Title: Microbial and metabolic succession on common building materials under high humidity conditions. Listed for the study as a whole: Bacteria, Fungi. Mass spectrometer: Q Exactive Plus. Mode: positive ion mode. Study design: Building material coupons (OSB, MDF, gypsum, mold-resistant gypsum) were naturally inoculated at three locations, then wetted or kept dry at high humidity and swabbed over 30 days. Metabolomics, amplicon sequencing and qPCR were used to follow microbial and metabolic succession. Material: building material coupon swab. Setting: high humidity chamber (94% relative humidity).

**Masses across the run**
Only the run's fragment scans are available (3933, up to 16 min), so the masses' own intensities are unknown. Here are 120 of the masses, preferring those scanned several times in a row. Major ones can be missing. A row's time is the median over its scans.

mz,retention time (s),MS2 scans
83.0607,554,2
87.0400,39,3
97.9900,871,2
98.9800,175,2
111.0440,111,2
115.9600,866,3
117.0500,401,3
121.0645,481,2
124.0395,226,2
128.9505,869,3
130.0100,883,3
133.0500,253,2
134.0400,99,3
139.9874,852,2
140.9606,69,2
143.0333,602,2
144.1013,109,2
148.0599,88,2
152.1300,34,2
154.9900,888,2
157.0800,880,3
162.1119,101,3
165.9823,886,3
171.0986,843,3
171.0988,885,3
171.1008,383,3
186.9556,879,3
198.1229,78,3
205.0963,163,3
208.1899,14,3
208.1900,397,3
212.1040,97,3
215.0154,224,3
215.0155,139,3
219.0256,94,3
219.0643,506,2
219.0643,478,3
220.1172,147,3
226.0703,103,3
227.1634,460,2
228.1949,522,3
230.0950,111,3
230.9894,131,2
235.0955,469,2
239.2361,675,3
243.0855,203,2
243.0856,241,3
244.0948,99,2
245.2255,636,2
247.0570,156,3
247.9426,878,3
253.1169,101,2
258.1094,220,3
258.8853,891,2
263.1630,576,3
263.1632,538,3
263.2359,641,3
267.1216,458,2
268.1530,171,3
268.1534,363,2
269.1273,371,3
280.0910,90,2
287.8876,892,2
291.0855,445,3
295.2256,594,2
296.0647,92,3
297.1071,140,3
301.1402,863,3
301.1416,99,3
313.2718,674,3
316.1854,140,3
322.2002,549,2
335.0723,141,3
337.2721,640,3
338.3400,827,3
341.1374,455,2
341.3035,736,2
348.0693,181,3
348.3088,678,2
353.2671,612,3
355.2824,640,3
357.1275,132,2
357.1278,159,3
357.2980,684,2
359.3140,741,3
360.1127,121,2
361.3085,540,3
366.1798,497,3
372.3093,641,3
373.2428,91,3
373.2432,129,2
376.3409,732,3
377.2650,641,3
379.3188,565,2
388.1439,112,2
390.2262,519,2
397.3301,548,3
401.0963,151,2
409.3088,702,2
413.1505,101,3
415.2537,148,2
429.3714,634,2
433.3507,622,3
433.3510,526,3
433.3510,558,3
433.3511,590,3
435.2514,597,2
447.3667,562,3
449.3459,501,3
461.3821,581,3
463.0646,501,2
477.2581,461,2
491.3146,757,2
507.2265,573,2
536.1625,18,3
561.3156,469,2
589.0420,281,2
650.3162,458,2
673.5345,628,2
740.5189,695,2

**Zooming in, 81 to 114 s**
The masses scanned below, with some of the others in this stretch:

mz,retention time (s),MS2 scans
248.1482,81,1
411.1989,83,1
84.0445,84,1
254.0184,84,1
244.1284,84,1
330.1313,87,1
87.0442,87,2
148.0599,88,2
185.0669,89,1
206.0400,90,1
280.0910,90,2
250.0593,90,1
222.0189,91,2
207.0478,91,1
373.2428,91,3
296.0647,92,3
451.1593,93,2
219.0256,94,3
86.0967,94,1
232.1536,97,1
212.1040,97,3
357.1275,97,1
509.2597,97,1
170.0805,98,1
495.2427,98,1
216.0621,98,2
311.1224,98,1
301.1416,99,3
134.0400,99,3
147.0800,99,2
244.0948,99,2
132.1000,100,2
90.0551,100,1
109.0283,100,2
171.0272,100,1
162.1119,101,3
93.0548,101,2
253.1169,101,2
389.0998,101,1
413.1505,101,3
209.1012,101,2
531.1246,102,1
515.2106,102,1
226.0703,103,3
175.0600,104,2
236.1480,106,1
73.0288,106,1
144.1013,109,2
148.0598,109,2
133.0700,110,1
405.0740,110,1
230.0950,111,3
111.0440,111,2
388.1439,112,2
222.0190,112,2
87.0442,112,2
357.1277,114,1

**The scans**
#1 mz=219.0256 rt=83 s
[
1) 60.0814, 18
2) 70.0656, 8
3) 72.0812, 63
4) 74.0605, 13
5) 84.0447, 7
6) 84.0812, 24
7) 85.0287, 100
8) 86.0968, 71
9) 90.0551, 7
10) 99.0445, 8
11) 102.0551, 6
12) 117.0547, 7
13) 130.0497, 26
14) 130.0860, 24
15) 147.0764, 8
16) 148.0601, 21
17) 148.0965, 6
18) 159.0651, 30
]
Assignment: By mass alone: 99.0445 C5H7O2+, 85.0287 C4H5O2+. Often a marker: 85.0287 (the acylcarnitine marker); isomers are possible. Formula: undetermined. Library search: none.

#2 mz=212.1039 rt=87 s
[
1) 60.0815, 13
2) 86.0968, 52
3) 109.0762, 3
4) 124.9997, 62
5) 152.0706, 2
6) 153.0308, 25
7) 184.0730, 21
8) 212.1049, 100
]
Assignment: Likely 2-[ethoxy(hydroxy)phosphoryl]oxyethyl-trimethylazanium, CCOP(=O)(O)OCC[N+](C)(C)C (C7H19NO4P, [M]+). Confidence 0.79.
Structure candidates for C7H19NO4P [M]+, most likely first: 2-[ethoxy(hydroxy)phosphoryl]oxyethyl-trimethylazanium, CCOP(=O)(O)OCC[N+](C)(C)C: 0.79; not listed: 0.21
Assigned peaks: 212.1049 precursor; 184.0730 C5H15NO4P+ phosphocholine head group; 153.0308 C4H10O4P+ loss of C3H9N; 124.9997 C2H6O4P+ loss of C5H13N; 86.0968 C5H12N+ loss of C2H7O4P; 60.0815 C3H10N+ protonated trimethylamine

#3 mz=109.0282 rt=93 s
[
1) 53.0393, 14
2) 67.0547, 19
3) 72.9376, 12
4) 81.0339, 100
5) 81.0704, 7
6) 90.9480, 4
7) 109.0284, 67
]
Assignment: The ion is C6H5O2+. May be an in-source fragment. Confidence 1.00.
Assigned peaks: 109.0284 precursor; 81.0339 C5H5O+ loss of CO; 53.0393 C4H5+ loss of C2O2

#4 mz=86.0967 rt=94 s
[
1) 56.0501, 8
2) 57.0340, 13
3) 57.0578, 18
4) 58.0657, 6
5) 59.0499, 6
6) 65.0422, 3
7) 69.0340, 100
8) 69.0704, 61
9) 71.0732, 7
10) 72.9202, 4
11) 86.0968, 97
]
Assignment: C5H12N+; most likely C5H11N as [M+H]+. No structure assigned.

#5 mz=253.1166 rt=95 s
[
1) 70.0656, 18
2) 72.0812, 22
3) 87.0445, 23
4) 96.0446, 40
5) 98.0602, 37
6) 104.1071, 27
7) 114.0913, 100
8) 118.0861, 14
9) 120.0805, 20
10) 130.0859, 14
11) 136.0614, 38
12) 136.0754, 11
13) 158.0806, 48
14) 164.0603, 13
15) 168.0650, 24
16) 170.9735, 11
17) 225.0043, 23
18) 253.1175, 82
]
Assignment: The ion is C12H17N2O4+. Confidence 0.97.
Assigned peaks: 253.1175 precursor; 168.0650 C8H10NO3+ loss of C4H7NO; 158.0806 C7H12NO3+ loss of C5H5NO; 136.0754 C8H10NO+ loss of C4H7NO3; 130.0859 C6H12NO2+ loss of C6H5NO2; 120.0805 C8H10N+ loss of C4H7NO4; 118.0861 C5H12NO2+ loss of C7H5NO2; 114.0913 C6H12NO+ loss of C6H5NO3; 98.0602 C5H8NO+ loss of C7H9NO3; 96.0446 C5H6NO+ loss of C7H11NO3; 87.0445 C4H7O2+ loss of C8H10N2O2; 72.0812 C4H10N+ loss of C8H7NO4; 70.0656 C4H8N+ loss of C8H9NO4

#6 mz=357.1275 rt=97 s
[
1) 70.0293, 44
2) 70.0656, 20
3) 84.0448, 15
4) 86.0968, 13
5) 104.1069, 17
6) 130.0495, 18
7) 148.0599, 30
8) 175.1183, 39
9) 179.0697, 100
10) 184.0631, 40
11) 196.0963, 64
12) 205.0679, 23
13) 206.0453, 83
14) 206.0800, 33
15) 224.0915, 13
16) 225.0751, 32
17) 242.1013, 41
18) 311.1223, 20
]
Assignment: Tentative composition C15H21N2O8+. Confidence 0.77.
Assigned peaks: 311.1223 C14H19N2O6+ loss of CH2O2; 242.1013 C11H16NO5+ loss of C4H5NO3; 225.0751 C11H13O5+ loss of C4H8N2O3; 224.0915 C11H14NO4+ loss of C4H7NO4; 206.0800 C11H12NO3+ loss of C4H9NO5; 206.0453 C10H8NO4+ loss of C5H13NO4; 196.0963 C10H14NO3+ loss of C5H7NO5; 184.0631 C11H8N2O+•; 179.0697 C10H11O3+ loss of C5H10N2O5; 148.0599 C5H10NO4+; 130.0495 C5H8NO3+; 104.1069 C5H14NO+; 86.0968 C5H12N+; 84.0448 C4H6NO+; 70.0656 C4H8N+; 70.0293 C3H4NO+

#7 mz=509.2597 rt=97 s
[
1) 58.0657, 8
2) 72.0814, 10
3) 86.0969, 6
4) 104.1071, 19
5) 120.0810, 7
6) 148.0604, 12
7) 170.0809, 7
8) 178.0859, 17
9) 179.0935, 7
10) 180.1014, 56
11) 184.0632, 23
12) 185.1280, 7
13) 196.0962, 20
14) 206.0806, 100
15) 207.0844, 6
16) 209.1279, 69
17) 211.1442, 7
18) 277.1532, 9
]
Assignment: Tentatively CCC1(C)Oc2cc(ccc2OC)C(O)C(NC)C(=O)NC(C(C)C)C(=O)NC1C(=O)NCC(=O)O or a related isomer (C24H36N4O8, [M+H]+). Confidence 0.51.
Structure candidates for C24H36N4O8 [M+H]+, most likely first: CCC1(C)Oc2cc(ccc2OC)C(O)C(NC)C(=O)NC(C(C)C)C(=O)NC1C(=O)NCC(=O)O: 0.24; CCC1(C)Oc2cc(ccc2O)C(O)C(N(C)C)C(=O)NC(C(C)C)C(=O)NC1C(=O)NCC(=O)O (in silico): 0.08; not listed: 0.68
Assigned peaks: 277.1532 C15H21N2O3+; 211.1442 C11H19N2O2+; 209.1279 C11H17N2O2+; 206.0806 C11H12NO3+; 196.0962 C10H14NO3+; 185.1280 C9H17N2O2+; 184.0632 C11H8N2O+•; 180.1014 C10H14NO2+; 178.0859 C10H12NO2+; 170.0809 C8H12NO3+; 148.0604 C5H10NO4+; 120.0810 C8H10N+; 104.1071 C5H14NO+; 86.0969 C5H12N+; 72.0814 C4H10N+; 58.0657 C3H8N+

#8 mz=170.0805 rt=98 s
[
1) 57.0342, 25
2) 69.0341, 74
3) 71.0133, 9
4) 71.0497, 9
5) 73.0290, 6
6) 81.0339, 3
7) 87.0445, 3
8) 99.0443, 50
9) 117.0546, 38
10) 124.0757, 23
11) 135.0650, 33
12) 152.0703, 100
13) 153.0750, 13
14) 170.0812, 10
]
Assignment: C8H12NO3+; most likely C8H11NO3 as [M+H]+. No structure assigned. Confidence 0.76.
Assigned peaks: 170.0812 precursor; 152.0703 C8H10NO2+ loss of H2O; 124.0757 C7H10NO+ loss of CH2O2; 117.0546 C5H9O3+ loss of C3H3N; 99.0443 C5H7O2+ loss of C3H5NO; 73.0290 C3H5O2+ loss of C5H7NO; 71.0497 C4H7O+ loss of C4H5NO2; 71.0133 C3H3O2+ loss of C5H9NO; 69.0341 C4H5O+ loss of C4H7NO2; 57.0342 C3H5O+ loss of C5H7NO2

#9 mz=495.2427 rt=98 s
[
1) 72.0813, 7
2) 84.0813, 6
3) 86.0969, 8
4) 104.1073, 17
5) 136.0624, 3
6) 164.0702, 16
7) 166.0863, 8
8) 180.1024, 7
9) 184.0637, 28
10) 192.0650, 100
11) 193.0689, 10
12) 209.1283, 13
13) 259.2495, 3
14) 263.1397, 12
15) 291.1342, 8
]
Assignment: Tentatively Ustiloxin D, CCC1(C)Oc2cc(ccc2O)C(O)C(NC)C(O)=NC(C(C)C)C(O)=NC1C(=O)NCC(=O)O (C23H34N4O8, [M+H]+). Confidence 0.67.
Structure candidates for C23H34N4O8 [M+H]+, most likely first: Ustiloxin D, CCC1(C)Oc2cc(ccc2O)C(O)C(NC)C(O)=NC(C(C)C)C(O)=NC1C(=O)NCC(=O)O: 0.67; not listed: 0.33
Assigned peaks: 291.1342 C15H19N2O4+; 263.1397 C14H19N2O3+; 209.1283 C11H17N2O2+; 192.0650 C10H10NO3+; 184.0637 C11H8N2O+•; 180.1024 C10H14NO2+; 166.0863 C9H12NO2+; 164.0702 C9H10NO2+; 104.1073 C5H14NO+; 86.0969 C5H12N+; 84.0813 C5H10N+; 72.0813 C4H10N+

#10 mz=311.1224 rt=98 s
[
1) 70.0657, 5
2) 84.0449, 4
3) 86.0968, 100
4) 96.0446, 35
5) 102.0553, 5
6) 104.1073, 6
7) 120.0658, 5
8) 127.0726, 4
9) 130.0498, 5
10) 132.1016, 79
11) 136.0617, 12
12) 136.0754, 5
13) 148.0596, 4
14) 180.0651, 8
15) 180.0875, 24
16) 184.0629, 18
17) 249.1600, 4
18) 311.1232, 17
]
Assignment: Tentative composition C14H19N2O6+. Confidence 0.59.
Assigned peaks: 311.1232 precursor; 184.0629 C11H8N2O+•; 180.0651 C9H10NO3+ loss of C5H9NO3; 136.0754 C8H10NO+ loss of C6H9NO5; 132.1016 C6H14NO2+ loss of C8H5NO4; 130.0498 C5H8NO3+ loss of C9H11NO3; 120.0658 C4H10NO3+ loss of C10H9NO3; 104.1073 C5H14NO+; 102.0553 C4H8NO2+; 96.0446 C5H6NO+; 86.0968 C5H12N+; 84.0449 C4H6NO+; 70.0657 C4H8N+

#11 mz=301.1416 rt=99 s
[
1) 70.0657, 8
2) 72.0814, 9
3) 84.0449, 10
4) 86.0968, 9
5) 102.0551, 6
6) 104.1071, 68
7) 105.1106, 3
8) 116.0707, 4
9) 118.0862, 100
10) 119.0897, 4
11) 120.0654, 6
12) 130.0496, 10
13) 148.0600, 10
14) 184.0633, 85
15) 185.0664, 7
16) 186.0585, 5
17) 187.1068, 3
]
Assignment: Tentative composition C16H22NaO4+. A better scan would help confirm this. Some main peaks are unassigned, so the spectrum may be mixed.

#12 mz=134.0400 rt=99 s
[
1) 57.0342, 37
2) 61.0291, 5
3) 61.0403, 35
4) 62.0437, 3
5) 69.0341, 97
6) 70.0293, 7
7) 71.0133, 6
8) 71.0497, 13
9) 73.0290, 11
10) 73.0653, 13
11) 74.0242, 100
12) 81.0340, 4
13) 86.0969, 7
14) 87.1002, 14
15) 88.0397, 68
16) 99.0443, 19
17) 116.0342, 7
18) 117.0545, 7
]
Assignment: By mass alone: 73.0653 C4H9O+, 73.0290 C3H5O2+, 71.0497 C4H7O+, 70.0293 C3H4NO+, 57.0342 C3H5O+. Formula: undetermined. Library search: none.

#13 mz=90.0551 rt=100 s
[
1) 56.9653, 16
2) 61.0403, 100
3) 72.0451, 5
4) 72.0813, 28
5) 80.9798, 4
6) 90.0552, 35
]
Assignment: The ion is C3H8NO2+. A better scan would help confirm this. Some main peaks are unassigned, so the spectrum may be mixed.

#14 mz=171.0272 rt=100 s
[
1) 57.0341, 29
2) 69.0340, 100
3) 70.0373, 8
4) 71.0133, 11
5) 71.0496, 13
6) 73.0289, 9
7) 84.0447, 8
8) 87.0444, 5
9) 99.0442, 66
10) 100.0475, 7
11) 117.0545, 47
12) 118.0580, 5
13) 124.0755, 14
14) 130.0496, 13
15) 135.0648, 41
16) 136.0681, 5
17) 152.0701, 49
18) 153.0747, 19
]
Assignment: Tentative composition C3H8KN4O2+. Another ion of the same compound would help confirm this. Some main peaks are unassigned, so the spectrum may be mixed.

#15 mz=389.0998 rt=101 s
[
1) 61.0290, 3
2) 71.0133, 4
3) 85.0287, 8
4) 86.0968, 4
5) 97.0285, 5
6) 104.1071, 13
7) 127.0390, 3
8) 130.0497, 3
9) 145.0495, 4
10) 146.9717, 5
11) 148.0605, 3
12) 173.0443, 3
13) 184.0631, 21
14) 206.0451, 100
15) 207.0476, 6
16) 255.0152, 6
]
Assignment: Tentative composition C10H26N2NaO8S2+. Confidence 0.79.
Assigned peaks: 255.0152 C5H12NaO8S+ loss of C5H14N2S; 184.0631 C5H14NO4S+; 145.0495 C6H9O4+; 104.1071 C5H14NO+; 97.0285 C5H5O2+; 85.0287 C4H5O2+; 71.0133 C3H3O2+

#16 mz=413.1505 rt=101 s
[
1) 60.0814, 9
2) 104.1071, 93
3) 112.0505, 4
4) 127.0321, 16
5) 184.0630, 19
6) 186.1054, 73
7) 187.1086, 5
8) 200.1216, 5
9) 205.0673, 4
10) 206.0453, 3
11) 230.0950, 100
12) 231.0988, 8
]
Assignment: By mass alone: 104.1071 C5H14NO+, 60.0814 C3H10N+. Often a marker: 104.1071 (choline); isomers are possible. Formula: undetermined. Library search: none.

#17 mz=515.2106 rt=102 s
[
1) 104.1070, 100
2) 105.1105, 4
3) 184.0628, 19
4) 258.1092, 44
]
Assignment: The ion is C16H41N2O12P2+. Confidence 0.95. Class: Glycerophospholipids.
Assigned peaks: 258.1092 C8H21NO6P+; 184.0628 C11H8N2O+•; 104.1070 C5H14NO+

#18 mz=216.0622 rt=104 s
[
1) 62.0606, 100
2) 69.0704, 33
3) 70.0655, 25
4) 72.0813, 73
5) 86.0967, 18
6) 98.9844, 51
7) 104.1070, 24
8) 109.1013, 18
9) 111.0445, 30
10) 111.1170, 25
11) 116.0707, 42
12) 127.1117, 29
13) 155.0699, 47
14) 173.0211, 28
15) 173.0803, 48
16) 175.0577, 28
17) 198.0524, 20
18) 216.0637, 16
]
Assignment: Likely glycerol-3-phosphoethanolamine, NCCOP(=O)(O)OCC(O)CO (C5H14NO6P, [M+H]+). Confidence 0.83.
Structure candidates for C5H14NO6P [M+H]+, most likely first: glycerol-3-phosphoethanolamine, NCCOP(=O)(O)OCC(O)CO: 0.83; not listed: 0.17
Assigned peaks: 216.0637 precursor; 198.0524 C5H13NO5P+ loss of H2O; 173.0211 C3H10O6P+ loss of C2H5N; 116.0707 C5H10NO2+; 104.1070 C5H14NO+ loss of HO5P; 98.9844 H4O4P+ loss of C5H11NO2; 86.0967 C5H12N+ loss of H3O6P; 72.0813 C4H10N+ loss of CH5O6P; 70.0655 C4H8N+; 69.0704 C5H9+; 62.0606 C2H8NO+ loss of C3H7O5P

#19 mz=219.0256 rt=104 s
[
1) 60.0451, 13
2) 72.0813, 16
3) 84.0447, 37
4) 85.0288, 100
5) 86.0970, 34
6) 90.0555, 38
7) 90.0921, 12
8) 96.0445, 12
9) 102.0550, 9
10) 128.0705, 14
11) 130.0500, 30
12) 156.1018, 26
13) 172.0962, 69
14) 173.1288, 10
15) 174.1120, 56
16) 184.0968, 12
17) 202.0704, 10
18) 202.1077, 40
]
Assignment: By mass alone: 85.0288 C4H5O2+, 60.0451 C2H6NO+. Formula: undetermined. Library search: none.

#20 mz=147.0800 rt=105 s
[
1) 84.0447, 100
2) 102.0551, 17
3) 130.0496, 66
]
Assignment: Formula: undetermined. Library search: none.

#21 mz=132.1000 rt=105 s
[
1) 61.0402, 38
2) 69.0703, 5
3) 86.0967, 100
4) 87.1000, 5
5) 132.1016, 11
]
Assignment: C6H14NO2+; most likely C6H13NO2 as [M+H]+. No structure assigned. Confidence 0.72.
Structure candidates for C6H13NO2 [M+H]+, most likely first: Isoleucine, CCC(C)C(N)C(=O)O: 0.18; Leucine, CC(C)CC(N)C(=O)O: 0.08; Norleucine, CCCCC(N)C(=O)O: 0.05; not listed: 0.69
Assigned peaks: 132.1016 precursor; 86.0967 C5H12N+ loss of CH2O2; 69.0703 C5H9+ loss of CH5NO2

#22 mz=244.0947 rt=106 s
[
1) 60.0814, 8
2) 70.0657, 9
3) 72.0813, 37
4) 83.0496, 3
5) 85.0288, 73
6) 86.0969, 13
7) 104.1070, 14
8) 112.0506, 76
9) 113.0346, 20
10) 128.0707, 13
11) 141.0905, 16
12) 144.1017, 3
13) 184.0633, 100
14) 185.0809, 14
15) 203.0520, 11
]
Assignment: By mass alone: 128.0707 C6H10NO2+, 113.0346 C4H5N2O2+, 104.1070 C5H14NO+, 86.0969 C5H12N+, 85.0288 C4H5O2+, 72.0813 C4H10N+, 70.0657 C4H8N+, 60.0814 C3H10N+. Often a marker: 85.0288 (the acylcarnitine marker); isomers are possible. Formula: undetermined. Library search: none.

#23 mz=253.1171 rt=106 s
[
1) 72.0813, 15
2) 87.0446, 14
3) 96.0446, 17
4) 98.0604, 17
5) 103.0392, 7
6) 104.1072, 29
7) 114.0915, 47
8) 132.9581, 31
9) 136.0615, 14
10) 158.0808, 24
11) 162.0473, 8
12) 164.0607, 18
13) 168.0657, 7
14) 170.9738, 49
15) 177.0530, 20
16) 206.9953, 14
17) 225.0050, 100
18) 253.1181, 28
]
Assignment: The ion is C12H17N2O4+. A better scan would help confirm this.

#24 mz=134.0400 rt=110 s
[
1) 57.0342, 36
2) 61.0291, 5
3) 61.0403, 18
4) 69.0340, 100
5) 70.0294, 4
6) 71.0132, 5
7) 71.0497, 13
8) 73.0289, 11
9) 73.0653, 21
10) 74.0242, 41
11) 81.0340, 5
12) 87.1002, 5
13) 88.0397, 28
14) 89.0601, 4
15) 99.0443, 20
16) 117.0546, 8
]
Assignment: By mass alone: 73.0653 C4H9O+, 73.0289 C3H5O2+, 71.0497 C4H7O+, 61.0291 C2H5O2+, 57.0342 C3H5O+. Formula: undetermined. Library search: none.

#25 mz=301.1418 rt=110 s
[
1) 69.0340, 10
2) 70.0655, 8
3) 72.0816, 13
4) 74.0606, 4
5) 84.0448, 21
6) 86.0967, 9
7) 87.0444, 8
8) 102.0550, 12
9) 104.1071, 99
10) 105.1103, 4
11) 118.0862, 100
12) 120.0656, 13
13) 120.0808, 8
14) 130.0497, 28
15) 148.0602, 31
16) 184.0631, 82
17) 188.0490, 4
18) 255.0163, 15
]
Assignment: By mass alone: 120.0808 C8H10N+, 120.0656 C4H10NO3+, 118.0862 C5H12NO2+, 104.1071 C5H14NO+, 102.0550 C4H8NO2+, 87.0444 C4H7O2+, 86.0967 C5H12N+, 84.0448 C4H6NO+, 70.0655 C4H8N+, 69.0340 C4H5O+. Often a marker: 104.1071 (choline), 84.0448 (glutamate or glutamine fragment); isomers are possible. Formula: undetermined. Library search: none.

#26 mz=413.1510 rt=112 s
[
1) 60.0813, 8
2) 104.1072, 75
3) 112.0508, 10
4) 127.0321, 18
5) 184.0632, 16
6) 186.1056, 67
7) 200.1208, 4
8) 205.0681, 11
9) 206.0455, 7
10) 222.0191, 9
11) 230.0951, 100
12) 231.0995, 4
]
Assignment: By mass alone: 104.1072 C5H14NO+, 60.0813 C3H10N+. Often a marker: 104.1072 (choline); isomers are possible. Formula: undetermined. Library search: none.

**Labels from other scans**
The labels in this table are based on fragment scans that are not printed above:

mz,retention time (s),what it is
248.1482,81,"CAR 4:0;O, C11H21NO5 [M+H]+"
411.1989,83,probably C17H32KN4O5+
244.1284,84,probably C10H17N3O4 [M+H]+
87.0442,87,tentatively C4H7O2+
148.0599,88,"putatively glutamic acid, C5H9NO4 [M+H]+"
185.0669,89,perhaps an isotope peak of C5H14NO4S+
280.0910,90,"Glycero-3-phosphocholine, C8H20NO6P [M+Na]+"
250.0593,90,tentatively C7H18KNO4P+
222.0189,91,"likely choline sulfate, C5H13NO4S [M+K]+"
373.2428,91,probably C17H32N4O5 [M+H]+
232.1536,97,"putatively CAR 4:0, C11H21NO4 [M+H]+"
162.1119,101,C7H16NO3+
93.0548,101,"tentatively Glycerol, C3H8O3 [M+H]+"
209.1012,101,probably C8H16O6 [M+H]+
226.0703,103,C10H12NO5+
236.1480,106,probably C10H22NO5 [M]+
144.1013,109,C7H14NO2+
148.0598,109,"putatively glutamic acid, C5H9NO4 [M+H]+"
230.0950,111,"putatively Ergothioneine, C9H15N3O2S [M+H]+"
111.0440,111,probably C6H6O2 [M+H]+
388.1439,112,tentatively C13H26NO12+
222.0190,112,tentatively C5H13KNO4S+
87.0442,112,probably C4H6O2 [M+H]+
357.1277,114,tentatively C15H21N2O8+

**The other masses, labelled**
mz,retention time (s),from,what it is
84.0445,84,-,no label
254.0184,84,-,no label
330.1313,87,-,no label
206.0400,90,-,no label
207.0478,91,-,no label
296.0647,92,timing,probably [M+K]+ of the molecule that gives 280.0910 (Glycero-3-phosphocholine)
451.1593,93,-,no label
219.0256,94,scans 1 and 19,no label
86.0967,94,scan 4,probably C5H11N [M+H]+
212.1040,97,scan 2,"likely 2-[ethoxy(hydroxy)phosphoryl]oxyethyl-trimethylazanium, C7H19NO4P [M]+"
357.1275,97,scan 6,tentatively C15H21N2O8+
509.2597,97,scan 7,"tentatively CCC1(C)Oc2cc(ccc2OC)C(O)C(NC)C(=O)NC(C(C)C)C(=O)NC1C(=O)NCC(=O)O or an isomer, C24H36N4O8 [M+H]+"
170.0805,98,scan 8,probably C8H11NO3 [M+H]+
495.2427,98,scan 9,"tentatively Ustiloxin D, C23H34N4O8 [M+H]+"
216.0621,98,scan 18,"likely glycerol-3-phosphoethanolamine, C5H14NO6P [M+H]+"
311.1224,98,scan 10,tentatively C14H19N2O6+
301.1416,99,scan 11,tentatively C16H22NaO4+ (the spectrum may be mixed)
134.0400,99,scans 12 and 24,no label
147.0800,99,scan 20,no label
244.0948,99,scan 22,no label
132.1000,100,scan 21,probably C6H13NO2 [M+H]+
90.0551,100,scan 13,probably C3H8NO2+ (the spectrum may be mixed)
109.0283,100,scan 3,C6H5O2+
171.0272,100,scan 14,tentatively C3H8KN4O2+ (the spectrum may be mixed)
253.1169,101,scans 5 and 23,C12H17N2O4+
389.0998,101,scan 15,tentatively C10H26N2NaO8S2+
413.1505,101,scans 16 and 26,no label
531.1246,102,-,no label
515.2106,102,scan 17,C16H41N2O12P2+
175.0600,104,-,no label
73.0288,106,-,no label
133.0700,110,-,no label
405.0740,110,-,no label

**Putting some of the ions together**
- At 90 s, 2 masses probably come from one molecule, Glycero-3-phosphocholine (C8H20NO6P): 280.0910 [M+Na]+ and 296.0647 [M+K]+.